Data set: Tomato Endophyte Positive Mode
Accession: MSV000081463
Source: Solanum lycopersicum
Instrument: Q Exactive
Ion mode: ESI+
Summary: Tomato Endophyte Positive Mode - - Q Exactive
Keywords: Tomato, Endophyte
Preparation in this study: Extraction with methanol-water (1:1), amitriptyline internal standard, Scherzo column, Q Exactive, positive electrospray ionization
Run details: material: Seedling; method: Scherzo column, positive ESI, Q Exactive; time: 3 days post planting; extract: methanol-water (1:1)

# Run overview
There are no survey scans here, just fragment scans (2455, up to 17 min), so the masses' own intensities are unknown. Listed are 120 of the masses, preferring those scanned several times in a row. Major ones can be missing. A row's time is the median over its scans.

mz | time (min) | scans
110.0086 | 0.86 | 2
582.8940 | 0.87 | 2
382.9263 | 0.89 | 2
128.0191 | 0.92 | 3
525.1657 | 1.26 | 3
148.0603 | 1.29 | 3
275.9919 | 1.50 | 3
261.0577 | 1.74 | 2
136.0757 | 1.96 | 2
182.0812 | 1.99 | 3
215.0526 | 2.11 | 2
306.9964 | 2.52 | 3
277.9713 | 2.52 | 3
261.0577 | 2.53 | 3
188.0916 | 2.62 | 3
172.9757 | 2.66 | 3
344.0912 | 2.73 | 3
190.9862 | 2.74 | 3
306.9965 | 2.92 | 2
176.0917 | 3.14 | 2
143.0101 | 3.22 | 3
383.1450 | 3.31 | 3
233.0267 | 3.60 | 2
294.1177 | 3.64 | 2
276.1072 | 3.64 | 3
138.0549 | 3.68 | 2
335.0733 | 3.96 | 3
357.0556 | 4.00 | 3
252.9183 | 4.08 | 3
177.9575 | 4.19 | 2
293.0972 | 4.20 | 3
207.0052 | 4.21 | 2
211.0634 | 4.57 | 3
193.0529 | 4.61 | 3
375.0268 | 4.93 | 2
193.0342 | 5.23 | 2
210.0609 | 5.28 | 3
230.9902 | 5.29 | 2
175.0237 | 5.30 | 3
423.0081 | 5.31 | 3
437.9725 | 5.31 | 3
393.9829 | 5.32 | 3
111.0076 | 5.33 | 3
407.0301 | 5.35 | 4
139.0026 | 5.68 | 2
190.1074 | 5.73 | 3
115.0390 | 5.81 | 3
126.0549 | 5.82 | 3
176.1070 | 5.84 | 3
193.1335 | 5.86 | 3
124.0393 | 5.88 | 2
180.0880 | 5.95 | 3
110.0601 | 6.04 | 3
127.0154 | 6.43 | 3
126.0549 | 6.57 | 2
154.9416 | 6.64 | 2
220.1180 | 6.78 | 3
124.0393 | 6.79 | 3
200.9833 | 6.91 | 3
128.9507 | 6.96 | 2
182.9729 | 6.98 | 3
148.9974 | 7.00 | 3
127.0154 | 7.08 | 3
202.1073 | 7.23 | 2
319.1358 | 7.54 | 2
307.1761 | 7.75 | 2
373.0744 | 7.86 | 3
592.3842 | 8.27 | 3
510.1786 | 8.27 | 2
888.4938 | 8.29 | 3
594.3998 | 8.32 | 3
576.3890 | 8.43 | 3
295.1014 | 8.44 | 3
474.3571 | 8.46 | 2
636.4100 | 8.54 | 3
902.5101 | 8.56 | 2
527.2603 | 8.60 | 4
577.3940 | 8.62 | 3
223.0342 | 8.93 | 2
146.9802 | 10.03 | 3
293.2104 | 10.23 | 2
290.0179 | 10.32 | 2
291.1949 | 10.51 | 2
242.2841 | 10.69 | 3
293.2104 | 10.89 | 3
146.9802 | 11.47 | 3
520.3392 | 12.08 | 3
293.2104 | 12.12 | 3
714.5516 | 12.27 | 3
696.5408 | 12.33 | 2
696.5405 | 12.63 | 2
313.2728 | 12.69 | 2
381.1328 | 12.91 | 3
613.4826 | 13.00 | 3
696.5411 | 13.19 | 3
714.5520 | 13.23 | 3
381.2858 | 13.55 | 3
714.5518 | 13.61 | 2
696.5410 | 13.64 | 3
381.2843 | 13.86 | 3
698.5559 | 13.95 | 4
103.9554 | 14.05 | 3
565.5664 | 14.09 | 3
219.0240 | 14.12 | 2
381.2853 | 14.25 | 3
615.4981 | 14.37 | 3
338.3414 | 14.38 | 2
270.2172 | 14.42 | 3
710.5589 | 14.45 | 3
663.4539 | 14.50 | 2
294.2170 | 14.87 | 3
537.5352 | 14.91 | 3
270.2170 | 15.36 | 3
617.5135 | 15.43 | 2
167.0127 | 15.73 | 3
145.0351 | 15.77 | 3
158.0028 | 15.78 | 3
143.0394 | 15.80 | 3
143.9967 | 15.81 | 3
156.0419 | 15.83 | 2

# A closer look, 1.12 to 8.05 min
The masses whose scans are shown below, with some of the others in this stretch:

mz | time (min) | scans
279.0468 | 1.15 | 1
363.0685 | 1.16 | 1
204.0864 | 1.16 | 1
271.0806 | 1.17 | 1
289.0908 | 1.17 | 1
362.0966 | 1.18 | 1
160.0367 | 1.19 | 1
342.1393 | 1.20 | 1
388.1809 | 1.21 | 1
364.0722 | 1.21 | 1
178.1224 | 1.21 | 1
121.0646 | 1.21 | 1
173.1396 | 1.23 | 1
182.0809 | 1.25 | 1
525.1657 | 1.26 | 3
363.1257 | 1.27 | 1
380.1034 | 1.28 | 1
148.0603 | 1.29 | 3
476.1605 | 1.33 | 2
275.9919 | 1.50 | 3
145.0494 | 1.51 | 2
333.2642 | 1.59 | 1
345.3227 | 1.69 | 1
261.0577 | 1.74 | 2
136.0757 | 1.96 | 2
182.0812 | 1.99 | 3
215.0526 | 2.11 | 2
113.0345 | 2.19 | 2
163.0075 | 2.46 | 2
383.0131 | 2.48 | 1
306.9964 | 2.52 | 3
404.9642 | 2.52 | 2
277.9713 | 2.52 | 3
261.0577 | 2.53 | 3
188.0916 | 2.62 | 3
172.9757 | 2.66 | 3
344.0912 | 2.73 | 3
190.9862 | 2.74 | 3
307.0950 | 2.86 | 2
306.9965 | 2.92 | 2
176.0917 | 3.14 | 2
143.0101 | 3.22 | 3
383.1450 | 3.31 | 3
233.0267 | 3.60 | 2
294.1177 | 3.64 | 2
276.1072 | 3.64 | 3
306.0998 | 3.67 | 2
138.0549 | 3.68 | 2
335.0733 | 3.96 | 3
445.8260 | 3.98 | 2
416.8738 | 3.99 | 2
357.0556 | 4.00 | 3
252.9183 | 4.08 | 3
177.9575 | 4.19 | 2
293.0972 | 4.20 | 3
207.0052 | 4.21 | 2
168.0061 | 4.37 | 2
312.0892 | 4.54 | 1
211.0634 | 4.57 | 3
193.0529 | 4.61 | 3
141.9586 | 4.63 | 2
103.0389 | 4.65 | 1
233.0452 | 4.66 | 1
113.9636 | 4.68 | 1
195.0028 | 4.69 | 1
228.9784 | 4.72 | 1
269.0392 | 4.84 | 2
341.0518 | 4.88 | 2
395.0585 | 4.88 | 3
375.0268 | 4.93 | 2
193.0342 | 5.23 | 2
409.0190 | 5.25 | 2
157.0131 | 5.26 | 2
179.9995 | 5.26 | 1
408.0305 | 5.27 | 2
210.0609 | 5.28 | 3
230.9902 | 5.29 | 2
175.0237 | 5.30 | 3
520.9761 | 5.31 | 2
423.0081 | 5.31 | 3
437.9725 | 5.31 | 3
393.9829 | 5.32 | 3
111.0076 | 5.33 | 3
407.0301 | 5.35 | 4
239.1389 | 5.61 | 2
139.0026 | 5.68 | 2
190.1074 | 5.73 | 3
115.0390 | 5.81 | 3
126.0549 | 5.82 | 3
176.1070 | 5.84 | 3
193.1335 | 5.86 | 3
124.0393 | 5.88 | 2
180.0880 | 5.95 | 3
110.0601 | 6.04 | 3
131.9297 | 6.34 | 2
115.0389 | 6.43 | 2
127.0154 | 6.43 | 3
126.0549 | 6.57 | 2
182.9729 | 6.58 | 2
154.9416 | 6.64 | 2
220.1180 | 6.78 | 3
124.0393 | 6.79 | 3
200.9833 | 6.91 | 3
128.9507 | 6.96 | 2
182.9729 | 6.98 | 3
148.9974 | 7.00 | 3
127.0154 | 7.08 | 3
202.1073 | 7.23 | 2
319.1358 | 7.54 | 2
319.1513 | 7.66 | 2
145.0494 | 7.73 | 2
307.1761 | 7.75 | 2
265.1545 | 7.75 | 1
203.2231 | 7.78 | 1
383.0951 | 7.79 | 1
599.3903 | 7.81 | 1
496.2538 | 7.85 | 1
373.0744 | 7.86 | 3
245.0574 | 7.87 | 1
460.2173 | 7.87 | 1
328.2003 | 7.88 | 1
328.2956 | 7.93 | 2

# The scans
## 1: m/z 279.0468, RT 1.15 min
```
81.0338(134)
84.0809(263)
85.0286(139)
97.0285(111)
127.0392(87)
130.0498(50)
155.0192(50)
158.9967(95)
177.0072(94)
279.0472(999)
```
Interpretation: Tentative formulas, best first: C9H15N2O4S2+, score 0.26. By mass alone: 127.0392 C6H7O3+, 97.0285 C5H5O2+, 85.0286 C4H5O2+, 81.0338 C5H5O+.

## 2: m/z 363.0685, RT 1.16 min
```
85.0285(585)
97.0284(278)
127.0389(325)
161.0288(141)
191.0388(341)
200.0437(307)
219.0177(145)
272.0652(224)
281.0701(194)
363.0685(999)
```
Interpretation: Ion C12H20KO10+, likely [M+K]+ of C12H20O10; structure open. This ion alone may not settle the call.
Annotated peaks: 85.0285 = C4H5O2+; 97.0284 = C5H5O2+; 127.0389 = C6H7O3+; 363.0685 = precursor

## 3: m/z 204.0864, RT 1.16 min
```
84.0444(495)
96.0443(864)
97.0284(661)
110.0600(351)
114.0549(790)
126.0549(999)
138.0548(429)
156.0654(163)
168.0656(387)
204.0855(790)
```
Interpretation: Composition C8H14NO5+; not identified further.
Annotated peaks: 84.0444 = C4H6NO+; 96.0443 = C5H6NO+; 97.0284 = C5H5O2+; 110.0600 = C6H8NO+ (loss of C2H6O4); 114.0549 = C5H8NO2+ (loss of C3H6O3); 126.0549 = C6H8NO2+ (loss of C2H6O3); 138.0548 = C7H8NO2+; 156.0654 = C7H10NO3+ (loss of CH4O2); 168.0656 = C8H10NO3+ (loss of 2 H2O); 204.0855 = precursor

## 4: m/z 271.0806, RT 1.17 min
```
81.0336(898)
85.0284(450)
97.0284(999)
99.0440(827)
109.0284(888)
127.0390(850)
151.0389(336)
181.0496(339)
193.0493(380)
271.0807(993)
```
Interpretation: Composition C12H15O7+; not identified further.
Annotated peaks: 81.0336 = C5H5O+; 85.0284 = C4H5O2+; 97.0284 = C5H5O2+; 99.0440 = C5H7O2+; 109.0284 = C6H5O2+; 127.0390 = C6H7O3+; 151.0389 = C8H7O3+; 181.0496 = C9H9O4+ (loss of C3H6O3); 193.0493 = C10H9O4+ (loss of C2H6O3); 271.0807 = precursor

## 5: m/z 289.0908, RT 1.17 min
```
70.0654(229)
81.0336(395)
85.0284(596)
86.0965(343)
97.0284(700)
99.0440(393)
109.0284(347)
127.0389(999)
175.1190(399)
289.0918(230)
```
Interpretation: Mass differences fit C6H10O5 to 127.0389, C6H12O6 to 109.0284. By mass alone: 127.0389 C6H7O3+, 109.0284 C6H5O2+, 99.0440 C5H7O2+, 97.0284 C5H5O2+, 86.0965 C5H12N+, 85.0284 C4H5O2+, 81.0336 C5H5O+, 70.0654 C4H8N+. Commonly read as 86.0965 (leucine or isoleucine immonium), 70.0654 (proline immonium), though other structures fit.

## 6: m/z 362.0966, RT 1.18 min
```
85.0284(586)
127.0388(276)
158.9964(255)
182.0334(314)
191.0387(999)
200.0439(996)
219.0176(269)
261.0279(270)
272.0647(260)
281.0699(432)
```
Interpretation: Mass differences fit C6H10O5 to 200.0439, C6H12O6 to 182.0334. By mass alone: 127.0388 C6H7O3+, 85.0284 C4H5O2+.

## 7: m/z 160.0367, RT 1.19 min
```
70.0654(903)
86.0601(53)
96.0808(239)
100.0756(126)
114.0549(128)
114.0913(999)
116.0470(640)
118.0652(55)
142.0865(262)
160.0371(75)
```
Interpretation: Composition C7H7NNaO2+; not identified further. This scan alone may not settle the call. Much of the strong signal is not assigned to this ion.

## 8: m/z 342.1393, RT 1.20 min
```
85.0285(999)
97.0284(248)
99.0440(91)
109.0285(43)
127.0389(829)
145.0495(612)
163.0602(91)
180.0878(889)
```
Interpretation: Elutes with scan 2, and the two masses fit one molecule, C12H20O10, as [M+K]+ there and [M+NH4]+ here. That would make the ion C12H24NO10+.
Annotated peaks: 85.0285 = C4H5O2+; 97.0284 = C5H5O2+; 99.0440 = C5H7O2+; 109.0285 = C6H5O2+; 127.0389 = C6H7O3+; 145.0495 = C6H9O4+; 163.0602 = C6H11O5+

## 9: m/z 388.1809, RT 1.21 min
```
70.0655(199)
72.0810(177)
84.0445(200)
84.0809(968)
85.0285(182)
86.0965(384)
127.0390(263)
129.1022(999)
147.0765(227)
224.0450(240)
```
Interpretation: Composition C14H30NO11+; not identified further. This scan alone may not settle the call.
Annotated peaks: 85.0285 = C4H5O2+; 127.0390 = C6H7O3+

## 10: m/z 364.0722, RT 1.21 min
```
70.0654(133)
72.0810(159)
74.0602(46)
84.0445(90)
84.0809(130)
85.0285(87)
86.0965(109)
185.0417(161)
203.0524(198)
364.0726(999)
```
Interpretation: Tentative formulas, best first: C13H19ClN3O5S+, score 0.11. By mass alone: 86.0965 C5H12N+, 85.0285 C4H5O2+, 84.0809 C5H10N+, 84.0445 C4H6NO+, 74.0602 C3H8NO+, 72.0810 C4H10N+, 70.0654 C4H8N+. Commonly read as 86.0965 (leucine or isoleucine immonium), 84.0809 (lysine or pipecolate immonium), 84.0445 (glutamate or glutamine fragment), though other structures fit.

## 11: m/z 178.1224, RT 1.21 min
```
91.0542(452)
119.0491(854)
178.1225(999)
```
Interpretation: Composition C11H16NO+; not identified further.
Annotated peaks: 91.0542 = C7H7+ (loss of C4H9NO); 119.0491 = C8H7O+ (loss of C3H9N); 178.1225 = precursor

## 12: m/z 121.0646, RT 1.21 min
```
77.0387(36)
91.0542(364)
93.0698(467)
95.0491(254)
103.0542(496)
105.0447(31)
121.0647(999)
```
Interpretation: Composition C8H9O+; not identified further.
Annotated peaks: 77.0387 = C6H5+ (loss of C2H4O); 91.0542 = C7H7+ (loss of CH2O); 93.0698 = C7H9+ (loss of CO); 95.0491 = C6H7O+ (loss of C2H2); 103.0542 = C8H7+ (loss of H2O); 121.0647 = precursor

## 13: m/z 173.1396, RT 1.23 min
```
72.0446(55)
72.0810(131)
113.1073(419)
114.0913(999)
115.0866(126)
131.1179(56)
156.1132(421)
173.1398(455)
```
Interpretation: [M+H]+, C7H16N4O, C(C)(=O)NCCCCN=C(N)N, Acetylagmatine [level 2] Stereochemistry is not determined.
Annotated peaks: 113.1073 = C6H13N2+ (loss of CH4N2O); 114.0913 = C6H12NO+ (piece *CCCCNC(C)=O); 115.0866 = C5H11N2O+ (loss of C2H6N2); 131.1179 = C6H15N2O+ (loss of CH2N2); 156.1132 = C7H14N3O+ (loss of NH3); 173.1398 = precursor

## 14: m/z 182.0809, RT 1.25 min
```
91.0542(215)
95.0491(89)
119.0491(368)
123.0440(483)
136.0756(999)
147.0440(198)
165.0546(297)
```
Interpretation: [M+H]+, C9H11NO3, NC(Cc1ccc(O)cc1)C(=O)O, Tyrosine [level 2].
Annotated peaks: 91.0542 = C7H7+ (loss of C2H5NO3); 95.0491 = C6H7O+ (loss of C3H5NO2); 119.0491 = C8H7O+ (loss of CH5NO2); 123.0440 = C7H7O2+ (loss of C2H5NO); 136.0756 = C8H10NO+ (loss of CH2O2); 147.0440 = C9H7O2+ (loss of H2O + NH3); 165.0546 = C9H9O3+ (loss of NH3)

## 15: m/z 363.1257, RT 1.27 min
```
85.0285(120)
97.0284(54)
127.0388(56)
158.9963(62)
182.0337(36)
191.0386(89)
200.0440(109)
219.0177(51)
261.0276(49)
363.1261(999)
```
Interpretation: Likely calcium adduct ion: CaC13H27N2O5S+.

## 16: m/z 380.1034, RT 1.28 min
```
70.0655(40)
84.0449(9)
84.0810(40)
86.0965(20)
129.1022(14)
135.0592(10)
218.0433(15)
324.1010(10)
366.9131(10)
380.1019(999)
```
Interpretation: By mass alone: 129.1022 C6H13N2O+, 86.0965 C5H12N+, 84.0810 C5H10N+, 84.0449 C4H6NO+, 70.0655 C4H8N+. Commonly read as 86.0965 (leucine or isoleucine immonium), 84.0810 (lysine or pipecolate immonium), 84.0449 (glutamate or glutamine fragment), though other structures fit.

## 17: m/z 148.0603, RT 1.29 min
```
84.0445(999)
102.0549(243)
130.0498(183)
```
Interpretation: glutamic acid, NC(CCC(=O)O)C(=O)O; C5H9NO4, [M+H]+. No standard was run. Class: Carboxylic acids and derivatives.
Annotated peaks: 84.0445 = C4H6NO+ (loss of CH2O2 + H2O); 102.0549 = C4H8NO2+ (loss of CH2O2); 130.0498 = C5H8NO3+ (loss of H2O)
Chance of each structure for C5H9NO4 [M+H]+: 94% glutamic acid, NC(CCC(=O)O)C(=O)O; 6% something else

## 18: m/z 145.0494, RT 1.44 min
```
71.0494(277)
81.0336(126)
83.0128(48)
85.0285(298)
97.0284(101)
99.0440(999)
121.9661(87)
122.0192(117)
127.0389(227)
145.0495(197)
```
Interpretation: Composition C6H9O4+; not identified further.
Annotated peaks: 71.0494 = C4H7O+ (loss of C2H2O3); 81.0336 = C5H5O+ (loss of CH2O2 + H2O); 83.0128 = C4H3O2+ (loss of C2H6O2); 85.0285 = C4H5O2+ (loss of C2H4O2); 97.0284 = C5H5O2+ (loss of CH4O2); 99.0440 = C5H7O2+ (loss of CH2O2); 127.0389 = C6H7O3+ (loss of H2O); 145.0495 = precursor

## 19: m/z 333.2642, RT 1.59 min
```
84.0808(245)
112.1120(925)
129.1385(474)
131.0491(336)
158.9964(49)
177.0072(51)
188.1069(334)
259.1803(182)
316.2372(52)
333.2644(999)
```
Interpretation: Ion C19H33N4O+, likely [M+H]+ of C19H32N4O; structure open.
Annotated peaks: 84.0808 = C5H10N+; 112.1120 = C7H14N+; 129.1385 = C7H17N2+; 131.0491 = C9H7O+; 188.1069 = C12H14NO+; 259.1803 = C16H23N2O+ (loss of C3H10N2); 316.2372 = C19H30N3O+ (loss of NH3); 333.2644 = precursor
Chance of each structure for C19H32N4O [M+H]+: 17% NCCCNCCCCNCCCNC(=O)C=Cc1ccccc1 (in silico); 83% something else

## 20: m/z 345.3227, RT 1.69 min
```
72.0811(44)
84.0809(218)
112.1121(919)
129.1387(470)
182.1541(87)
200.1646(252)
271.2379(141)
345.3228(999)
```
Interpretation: Ion C18H41N4O2+, likely [M+H]+ of C18H40N4O2; structure open.
Annotated peaks: 72.0811 = C4H10N+; 84.0809 = C5H10N+; 112.1121 = C7H14N+; 129.1387 = C7H17N2+; 182.1541 = C11H20NO+; 200.1646 = C11H22NO2+; 271.2379 = C15H31N2O2+ (loss of C3H10N2); 345.3228 = precursor
Chance of each structure for C18H40N4O2 [M+H]+: 20% CCCCCC(O)CC(=O)NCCCNCCCCNCCCN (in silico); 80% something else

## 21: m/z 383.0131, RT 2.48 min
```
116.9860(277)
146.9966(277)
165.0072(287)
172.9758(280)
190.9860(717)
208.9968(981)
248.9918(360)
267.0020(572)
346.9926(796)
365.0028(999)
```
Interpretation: Mass differences fit H2O to 365.0028, 2 H2O to 346.9926.

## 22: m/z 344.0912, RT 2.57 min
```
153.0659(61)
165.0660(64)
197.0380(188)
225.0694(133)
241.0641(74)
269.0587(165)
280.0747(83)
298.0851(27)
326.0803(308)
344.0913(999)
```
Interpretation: Ion C13H18N3O6S+, likely [M+H]+ of C13H17N3O6S; structure open.
Annotated peaks: 153.0659 = C7H9N2O2+; 165.0660 = C8H9N2O2+; 197.0380 = C8H9N2O2S+; 225.0694 = C10H13N2O2S+; 241.0641 = C10H13N2O3S+; 269.0587 = C11H13N2O4S+ (loss of C2H5NO2); 280.0747 = C12H14N3O3S+ (loss of CH2O2 + H2O); 298.0851 = C12H16N3O4S+ (loss of CH2O2); 326.0803 = C13H16N3O5S+ (loss of H2O); 344.0913 = precursor

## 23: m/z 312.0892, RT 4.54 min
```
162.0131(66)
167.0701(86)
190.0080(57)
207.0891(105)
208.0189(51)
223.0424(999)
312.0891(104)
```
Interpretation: Tentative formulas, best first: C14H18NO5S+, score 0.43.

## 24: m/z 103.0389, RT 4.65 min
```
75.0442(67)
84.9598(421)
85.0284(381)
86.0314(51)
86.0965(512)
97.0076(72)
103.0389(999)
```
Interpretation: Mass differences fit H2O to 85.0284, CO to 75.0442. By mass alone: 85.0284 C4H5O2+, 75.0442 C3H7O2+.

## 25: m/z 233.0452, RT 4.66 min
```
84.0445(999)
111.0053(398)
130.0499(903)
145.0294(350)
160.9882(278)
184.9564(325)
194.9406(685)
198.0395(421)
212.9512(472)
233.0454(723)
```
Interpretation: Tentative composition C7H14NaO5S+. This ion alone may not settle the call. Much of the strong signal is not assigned to this ion.

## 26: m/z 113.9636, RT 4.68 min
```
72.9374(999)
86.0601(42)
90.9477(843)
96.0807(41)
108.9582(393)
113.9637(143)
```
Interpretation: Likely iron adduct ion: FeC2H4NO+.

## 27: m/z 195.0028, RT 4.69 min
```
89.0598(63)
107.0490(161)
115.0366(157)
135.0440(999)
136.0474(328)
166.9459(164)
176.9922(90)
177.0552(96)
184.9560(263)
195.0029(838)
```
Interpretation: Likely calcium adduct ion: CaC7H9NOS+.

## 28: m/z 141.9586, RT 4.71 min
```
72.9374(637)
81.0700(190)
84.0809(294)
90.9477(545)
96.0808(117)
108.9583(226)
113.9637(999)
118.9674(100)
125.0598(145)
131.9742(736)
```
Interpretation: Likely inorganic or metal-containing ion.

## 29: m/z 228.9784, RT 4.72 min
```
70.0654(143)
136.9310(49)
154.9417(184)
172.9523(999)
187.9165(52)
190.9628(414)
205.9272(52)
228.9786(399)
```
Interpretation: Likely inorganic or metal-containing ion.

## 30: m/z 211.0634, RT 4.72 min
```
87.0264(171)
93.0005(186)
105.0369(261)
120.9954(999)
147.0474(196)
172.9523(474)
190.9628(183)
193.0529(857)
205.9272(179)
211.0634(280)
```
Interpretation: Ion C7H15O5S+, likely [M+H]+ of C7H14O5S; structure open.
Annotated peaks: 87.0264 = C4H7S+; 93.0005 = C2H5O2S+; 105.0369 = C4H9OS+; 120.9954 = C3H5O3S+ (loss of C4H10O2); 147.0474 = C6H11O2S+ (loss of CH2O2 + H2O); 193.0529 = C7H13O4S+ (loss of H2O); 211.0634 = precursor

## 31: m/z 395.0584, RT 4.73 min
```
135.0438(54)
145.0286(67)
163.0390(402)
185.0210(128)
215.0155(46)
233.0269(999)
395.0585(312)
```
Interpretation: Tentatively 2-O-caffeoylglucaric acid, O=C(C=Cc1ccc(O)c(O)c1)OC(C(=O)O)C(O)C(O)C(O)C(=O)O (C15H16O11, [M+Na]+). Class: Organooxygen compounds.
Annotated peaks: 135.0438 = C8H7O2+; 145.0286 = C9H5O2+; 163.0390 = C9H7O3+; 185.0210 = C9H6NaO3+; 215.0155 = C6H8NaO7+; 233.0269 = C6H10NaO8+; 395.0585 = precursor
Chance of each structure for C15H16O11 [M+Na]+: 60% 2-O-caffeoylglucaric acid, O=C(C=Cc1ccc(O)c(O)c1)OC(C(=O)O)C(O)C(O)C(O)C(=O)O; 4% O=C(C=Cc1ccc(O)c(O)c1)OC(=O)C(O)C(O)C(O)C(O)C(=O)O; 36% something else

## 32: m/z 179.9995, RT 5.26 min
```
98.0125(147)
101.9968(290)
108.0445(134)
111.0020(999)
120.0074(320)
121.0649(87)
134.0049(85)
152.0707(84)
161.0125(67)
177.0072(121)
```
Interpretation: No confident match or formula.

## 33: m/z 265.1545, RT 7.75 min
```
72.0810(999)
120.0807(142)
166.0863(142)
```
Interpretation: Likely Valylphenylalanine, CC(C)C(N)C(=O)NC(Cc1ccccc1)C(=O)O or a close isomer (C14H20N2O3, [M+H]+).
Annotated peaks: 72.0810 = C4H10N+; 120.0807 = C8H10N+; 166.0863 = C9H12NO2+ (loss of C5H9NO)

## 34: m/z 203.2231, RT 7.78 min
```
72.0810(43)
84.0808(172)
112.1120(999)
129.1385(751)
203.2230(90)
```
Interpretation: Spermine, NCCCNCCCCNCCCN; C10H26N4, [M+H]+. No standard was run. Much of the strong signal is not assigned to this ion.

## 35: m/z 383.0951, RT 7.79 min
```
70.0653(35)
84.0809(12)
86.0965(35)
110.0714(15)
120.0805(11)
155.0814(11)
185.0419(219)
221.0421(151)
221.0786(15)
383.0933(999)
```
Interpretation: Tentative formulas, best first: C14H19N6O3S2+, score 0.35. Mass differences fit C6H10O5 to 221.0421. By mass alone: 155.0814 C7H11N2O2+, 120.0805 C8H10N+, 110.0714 C5H8N3+, 86.0965 C5H12N+, 84.0809 C5H10N+, 70.0653 C4H8N+. Commonly read as 86.0965 (leucine or isoleucine immonium), 70.0653 (proline immonium), though other structures fit.

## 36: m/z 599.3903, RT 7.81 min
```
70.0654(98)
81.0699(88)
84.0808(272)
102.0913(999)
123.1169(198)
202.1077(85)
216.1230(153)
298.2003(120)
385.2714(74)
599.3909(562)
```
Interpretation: Tentative formulas, best first: C31H55N2O9+, score 0.47. By mass alone: 123.1169 C9H15+, 102.0913 C5H12NO+, 84.0808 C5H10N+, 81.0699 C6H9+, 70.0654 C4H8N+. Commonly read as 84.0808 (lysine or pipecolate immonium), though other structures fit.

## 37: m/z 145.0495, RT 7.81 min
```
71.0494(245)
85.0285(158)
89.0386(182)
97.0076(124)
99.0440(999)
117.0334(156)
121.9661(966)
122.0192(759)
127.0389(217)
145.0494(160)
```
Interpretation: Composition C6H9O4+; not identified further. Much of the strong signal is not assigned to this ion.

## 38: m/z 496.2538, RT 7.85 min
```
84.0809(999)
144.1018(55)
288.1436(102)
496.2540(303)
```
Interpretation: Tentative composition C25H38NO9+.
Annotated peaks: 84.0809 = C5H10N+; 144.1018 = C7H14NO2+; 288.1436 = C13H22NO6+; 496.2540 = precursor

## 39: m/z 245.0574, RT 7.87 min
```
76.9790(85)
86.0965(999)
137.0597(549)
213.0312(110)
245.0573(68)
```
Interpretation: Mass differences fit CH4O to 213.0312. By mass alone: 86.0965 C5H12N+. Commonly read as 86.0965 (leucine or isoleucine immonium), though other structures fit.

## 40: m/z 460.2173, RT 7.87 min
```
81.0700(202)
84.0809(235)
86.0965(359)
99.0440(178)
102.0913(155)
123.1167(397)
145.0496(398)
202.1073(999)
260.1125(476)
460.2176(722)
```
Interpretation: Tentative composition C21H34NO10+.
Annotated peaks: 81.0700 = C6H9+; 84.0809 = C5H10N+; 86.0965 = C5H12N+; 99.0440 = C5H7O2+; 102.0913 = C5H12NO+; 123.1167 = C9H15+; 145.0496 = C6H9O4+; 202.1073 = C9H16NO4+; 260.1125 = C11H18NO6+; 460.2176 = precursor
Chance of each structure for C21H33NO10 [M+H]+: 11% CC1(C)CC(OC(=O)CCC(=O)O)CC(C)(C)N1CCOC(=O)CCC(=O)OCC(=O)O (in silico); 89% something else

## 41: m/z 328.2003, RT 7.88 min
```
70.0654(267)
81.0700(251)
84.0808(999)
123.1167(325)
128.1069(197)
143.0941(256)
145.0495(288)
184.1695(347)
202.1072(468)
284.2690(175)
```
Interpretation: By mass alone: 128.1069 C7H14NO+, 123.1167 C9H15+, 84.0808 C5H10N+, 81.0700 C6H9+, 70.0654 C4H8N+. Commonly read as 84.0808 (lysine or pipecolate immonium), 70.0654 (proline immonium), though other structures fit.

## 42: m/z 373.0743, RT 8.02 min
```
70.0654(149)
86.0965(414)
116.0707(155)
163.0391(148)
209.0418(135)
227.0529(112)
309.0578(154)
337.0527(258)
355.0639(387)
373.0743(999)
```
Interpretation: Tentative formulas, best first: C17H19ClN2NaO2S+, score 0.16. Mass differences fit H2O to 355.0639, 2 H2O to 337.0527, CH2O2 + H2O to 309.0578. By mass alone: 116.0707 C5H10NO2+, 86.0965 C5H12N+, 70.0654 C4H8N+. Commonly read as 86.0965 (leucine or isoleucine immonium), 70.0654 (proline immonium), though other structures fit.

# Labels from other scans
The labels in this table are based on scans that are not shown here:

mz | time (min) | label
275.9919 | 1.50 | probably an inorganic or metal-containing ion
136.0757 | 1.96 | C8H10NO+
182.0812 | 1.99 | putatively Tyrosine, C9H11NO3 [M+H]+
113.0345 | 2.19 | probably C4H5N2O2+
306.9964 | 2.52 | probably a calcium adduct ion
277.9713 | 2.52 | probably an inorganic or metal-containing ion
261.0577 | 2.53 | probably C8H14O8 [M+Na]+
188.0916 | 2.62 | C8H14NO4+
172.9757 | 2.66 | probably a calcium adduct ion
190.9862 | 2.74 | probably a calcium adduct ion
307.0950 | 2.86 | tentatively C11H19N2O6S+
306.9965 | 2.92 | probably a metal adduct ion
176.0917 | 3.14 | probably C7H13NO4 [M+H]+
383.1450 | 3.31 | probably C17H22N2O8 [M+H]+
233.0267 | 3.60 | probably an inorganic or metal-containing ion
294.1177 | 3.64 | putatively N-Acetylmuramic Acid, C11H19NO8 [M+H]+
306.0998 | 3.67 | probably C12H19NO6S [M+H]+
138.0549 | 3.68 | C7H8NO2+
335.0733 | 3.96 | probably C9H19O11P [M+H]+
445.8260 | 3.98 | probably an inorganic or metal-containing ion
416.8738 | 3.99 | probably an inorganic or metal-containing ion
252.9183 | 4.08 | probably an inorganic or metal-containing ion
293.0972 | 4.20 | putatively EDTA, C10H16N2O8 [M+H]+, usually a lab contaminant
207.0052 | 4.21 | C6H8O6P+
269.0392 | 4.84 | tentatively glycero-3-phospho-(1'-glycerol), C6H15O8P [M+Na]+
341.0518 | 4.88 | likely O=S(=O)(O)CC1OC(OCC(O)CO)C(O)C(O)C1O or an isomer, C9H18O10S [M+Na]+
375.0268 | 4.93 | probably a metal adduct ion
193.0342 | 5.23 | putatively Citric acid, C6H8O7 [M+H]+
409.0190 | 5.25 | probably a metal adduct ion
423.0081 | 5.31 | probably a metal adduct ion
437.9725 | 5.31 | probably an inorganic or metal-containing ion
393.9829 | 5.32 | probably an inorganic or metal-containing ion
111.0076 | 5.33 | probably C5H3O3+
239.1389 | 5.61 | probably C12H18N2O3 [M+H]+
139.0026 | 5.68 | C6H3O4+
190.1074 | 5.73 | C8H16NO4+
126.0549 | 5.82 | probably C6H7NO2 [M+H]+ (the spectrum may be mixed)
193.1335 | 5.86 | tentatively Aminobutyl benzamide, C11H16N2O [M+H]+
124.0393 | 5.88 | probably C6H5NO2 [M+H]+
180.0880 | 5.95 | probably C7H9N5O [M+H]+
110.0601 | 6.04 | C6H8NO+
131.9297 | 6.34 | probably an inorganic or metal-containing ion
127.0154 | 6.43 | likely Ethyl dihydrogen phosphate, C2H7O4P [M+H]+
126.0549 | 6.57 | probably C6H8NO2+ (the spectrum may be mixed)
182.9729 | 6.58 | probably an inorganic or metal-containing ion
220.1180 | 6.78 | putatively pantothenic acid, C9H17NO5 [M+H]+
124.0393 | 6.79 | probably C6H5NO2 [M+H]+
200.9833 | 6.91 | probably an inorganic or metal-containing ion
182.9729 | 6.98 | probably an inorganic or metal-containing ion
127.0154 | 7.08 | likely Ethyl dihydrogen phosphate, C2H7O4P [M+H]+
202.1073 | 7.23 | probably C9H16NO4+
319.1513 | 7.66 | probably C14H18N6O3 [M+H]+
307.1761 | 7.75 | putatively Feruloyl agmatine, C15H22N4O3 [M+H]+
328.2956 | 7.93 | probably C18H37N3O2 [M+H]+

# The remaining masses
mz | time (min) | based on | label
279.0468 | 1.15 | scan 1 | not assigned
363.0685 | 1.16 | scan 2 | probably C12H20O10 [M+K]+
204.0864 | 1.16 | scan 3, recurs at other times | C8H14NO5+ (perhaps background, or a peak's tail)
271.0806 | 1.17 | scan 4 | C12H15O7+
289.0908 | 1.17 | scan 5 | not assigned
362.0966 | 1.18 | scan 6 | not assigned
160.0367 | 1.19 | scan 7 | probably C7H7NNaO2+ (the spectrum may be mixed)
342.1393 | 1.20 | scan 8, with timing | probably [M+NH4]+ of the molecule that gives 363.0685 (C12H20O10)
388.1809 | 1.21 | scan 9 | probably C14H30NO11+
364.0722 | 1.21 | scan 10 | not assigned
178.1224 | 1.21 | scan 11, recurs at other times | C11H16NO+ (perhaps background, or a peak's tail)
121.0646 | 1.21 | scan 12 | C8H9O+
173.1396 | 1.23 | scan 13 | putatively Acetylagmatine, C7H16N4O [M+H]+
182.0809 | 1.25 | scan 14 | putatively Tyrosine, C9H11NO3 [M+H]+
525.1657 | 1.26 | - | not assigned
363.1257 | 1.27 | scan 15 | probably a calcium adduct ion
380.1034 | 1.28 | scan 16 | not assigned
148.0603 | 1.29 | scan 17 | glutamic acid, C5H9NO4 [M+H]+
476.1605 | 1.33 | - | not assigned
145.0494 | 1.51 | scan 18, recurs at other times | C6H9O4+ (perhaps background, or a peak's tail)
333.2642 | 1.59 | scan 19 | probably C19H32N4O [M+H]+
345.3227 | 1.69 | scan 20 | probably C18H40N4O2 [M+H]+
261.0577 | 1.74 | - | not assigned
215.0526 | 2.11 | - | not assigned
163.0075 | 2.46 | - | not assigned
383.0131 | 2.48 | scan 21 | not assigned
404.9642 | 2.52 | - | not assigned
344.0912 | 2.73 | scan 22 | probably C13H17N3O6S [M+H]+
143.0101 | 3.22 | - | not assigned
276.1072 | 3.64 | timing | probably [M+H-H2O]+ of the molecule that gives 294.1177 (putatively N-Acetylmuramic Acid)
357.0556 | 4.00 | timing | probably [M+Na]+ of the molecule that gives 335.0733 (C9H19O11P)
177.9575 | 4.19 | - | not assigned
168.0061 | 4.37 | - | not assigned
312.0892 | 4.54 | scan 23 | not assigned
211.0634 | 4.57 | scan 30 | probably C7H14O5S [M+H]+
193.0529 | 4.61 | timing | probably [M+H-H2O]+ of the molecule that gives 211.0634 (C7H14O5S)
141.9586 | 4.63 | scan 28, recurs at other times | probably an inorganic or metal-containing ion (perhaps background, or a peak's tail)
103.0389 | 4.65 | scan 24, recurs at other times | not assigned (perhaps background, or a peak's tail)
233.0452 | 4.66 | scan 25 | tentatively C7H14NaO5S+ (the spectrum may be mixed)
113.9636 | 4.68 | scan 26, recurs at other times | probably an iron adduct ion (perhaps background, or a peak's tail)
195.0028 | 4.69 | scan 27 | probably a calcium adduct ion
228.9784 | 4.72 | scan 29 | probably an inorganic or metal-containing ion
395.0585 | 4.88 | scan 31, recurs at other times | tentatively 2-O-caffeoylglucaric acid, C15H16O11 [M+Na]+ (perhaps background, or a peak's tail)
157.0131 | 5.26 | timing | probably [M+H-2H2O]+ of the molecule that gives 193.0342 (putatively Citric acid)
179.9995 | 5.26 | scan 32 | not assigned
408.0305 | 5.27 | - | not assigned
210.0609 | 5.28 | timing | probably [M+NH4]+ of the molecule that gives 193.0342 (putatively Citric acid)
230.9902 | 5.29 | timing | probably [M+K]+ of the molecule that gives 193.0342 (putatively Citric acid)
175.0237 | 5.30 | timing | probably [M+H-H2O]+ of the molecule that gives 193.0342 (putatively Citric acid)
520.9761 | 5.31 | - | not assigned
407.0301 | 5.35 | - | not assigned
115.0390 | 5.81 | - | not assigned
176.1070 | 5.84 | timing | probably [M+H-NH3]+ of the molecule that gives 193.1335 (tentatively Aminobutyl benzamide)
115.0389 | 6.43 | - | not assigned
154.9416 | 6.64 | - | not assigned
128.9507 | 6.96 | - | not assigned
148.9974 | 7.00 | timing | probably [M+Na]+ of the molecule that gives 127.0154 (likely Ethyl dihydrogen phosphate)
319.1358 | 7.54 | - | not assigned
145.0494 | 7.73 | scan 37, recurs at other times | probably C6H9O4+ (the spectrum may be mixed) (perhaps background, or a peak's tail)
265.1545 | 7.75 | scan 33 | likely Valylphenylalanine or an isomer, C14H20N2O3 [M+H]+
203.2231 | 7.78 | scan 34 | likely Spermine, C10H26N4 [M+H]+ (the spectrum may be mixed)
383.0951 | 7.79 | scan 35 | not assigned
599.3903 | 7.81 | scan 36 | not assigned
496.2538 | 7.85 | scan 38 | tentatively C25H38NO9+
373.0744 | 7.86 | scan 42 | not assigned
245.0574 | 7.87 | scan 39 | not assigned
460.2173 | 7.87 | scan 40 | tentatively C21H34NO10+
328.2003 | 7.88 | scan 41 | not assigned

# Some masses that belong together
- At 1.16 min, 2 masses probably come from one molecule, C12H20O10: 363.0685 [M+K]+ and 342.1393 [M+NH4]+.
- At 3.64 min, 2 masses probably come from one molecule, putatively N-Acetylmuramic Acid (C11H19NO8): 294.1177 [M+H]+ and 276.1072 [M+H-H2O]+.
- At 3.96 min, 2 masses probably come from one molecule, C9H19O11P: 335.0733 [M+H]+ and 357.0556 [M+Na]+.
- At 4.57 min, 2 masses probably come from one molecule, C7H14O5S: 211.0634 [M+H]+ and 193.0529 [M+H-H2O]+.
- At 5.23 min, 5 masses probably come from one molecule, putatively Citric acid (C6H8O7): 193.0342 [M+H]+, 210.0609 [M+NH4]+, 230.9902 [M+K]+, 175.0237 [M+H-H2O]+ and 157.0131 [M+H-2H2O]+.
- At 5.86 min, 2 masses probably come from one molecule, tentatively Aminobutyl benzamide (C11H16N2O): 193.1335 [M+H]+ and 176.1070 [M+H-NH3]+.
- At 7.08 min, 2 masses probably come from one molecule, likely Ethyl dihydrogen phosphate (C2H7O4P): 127.0154 [M+H]+ and 148.9974 [M+Na]+.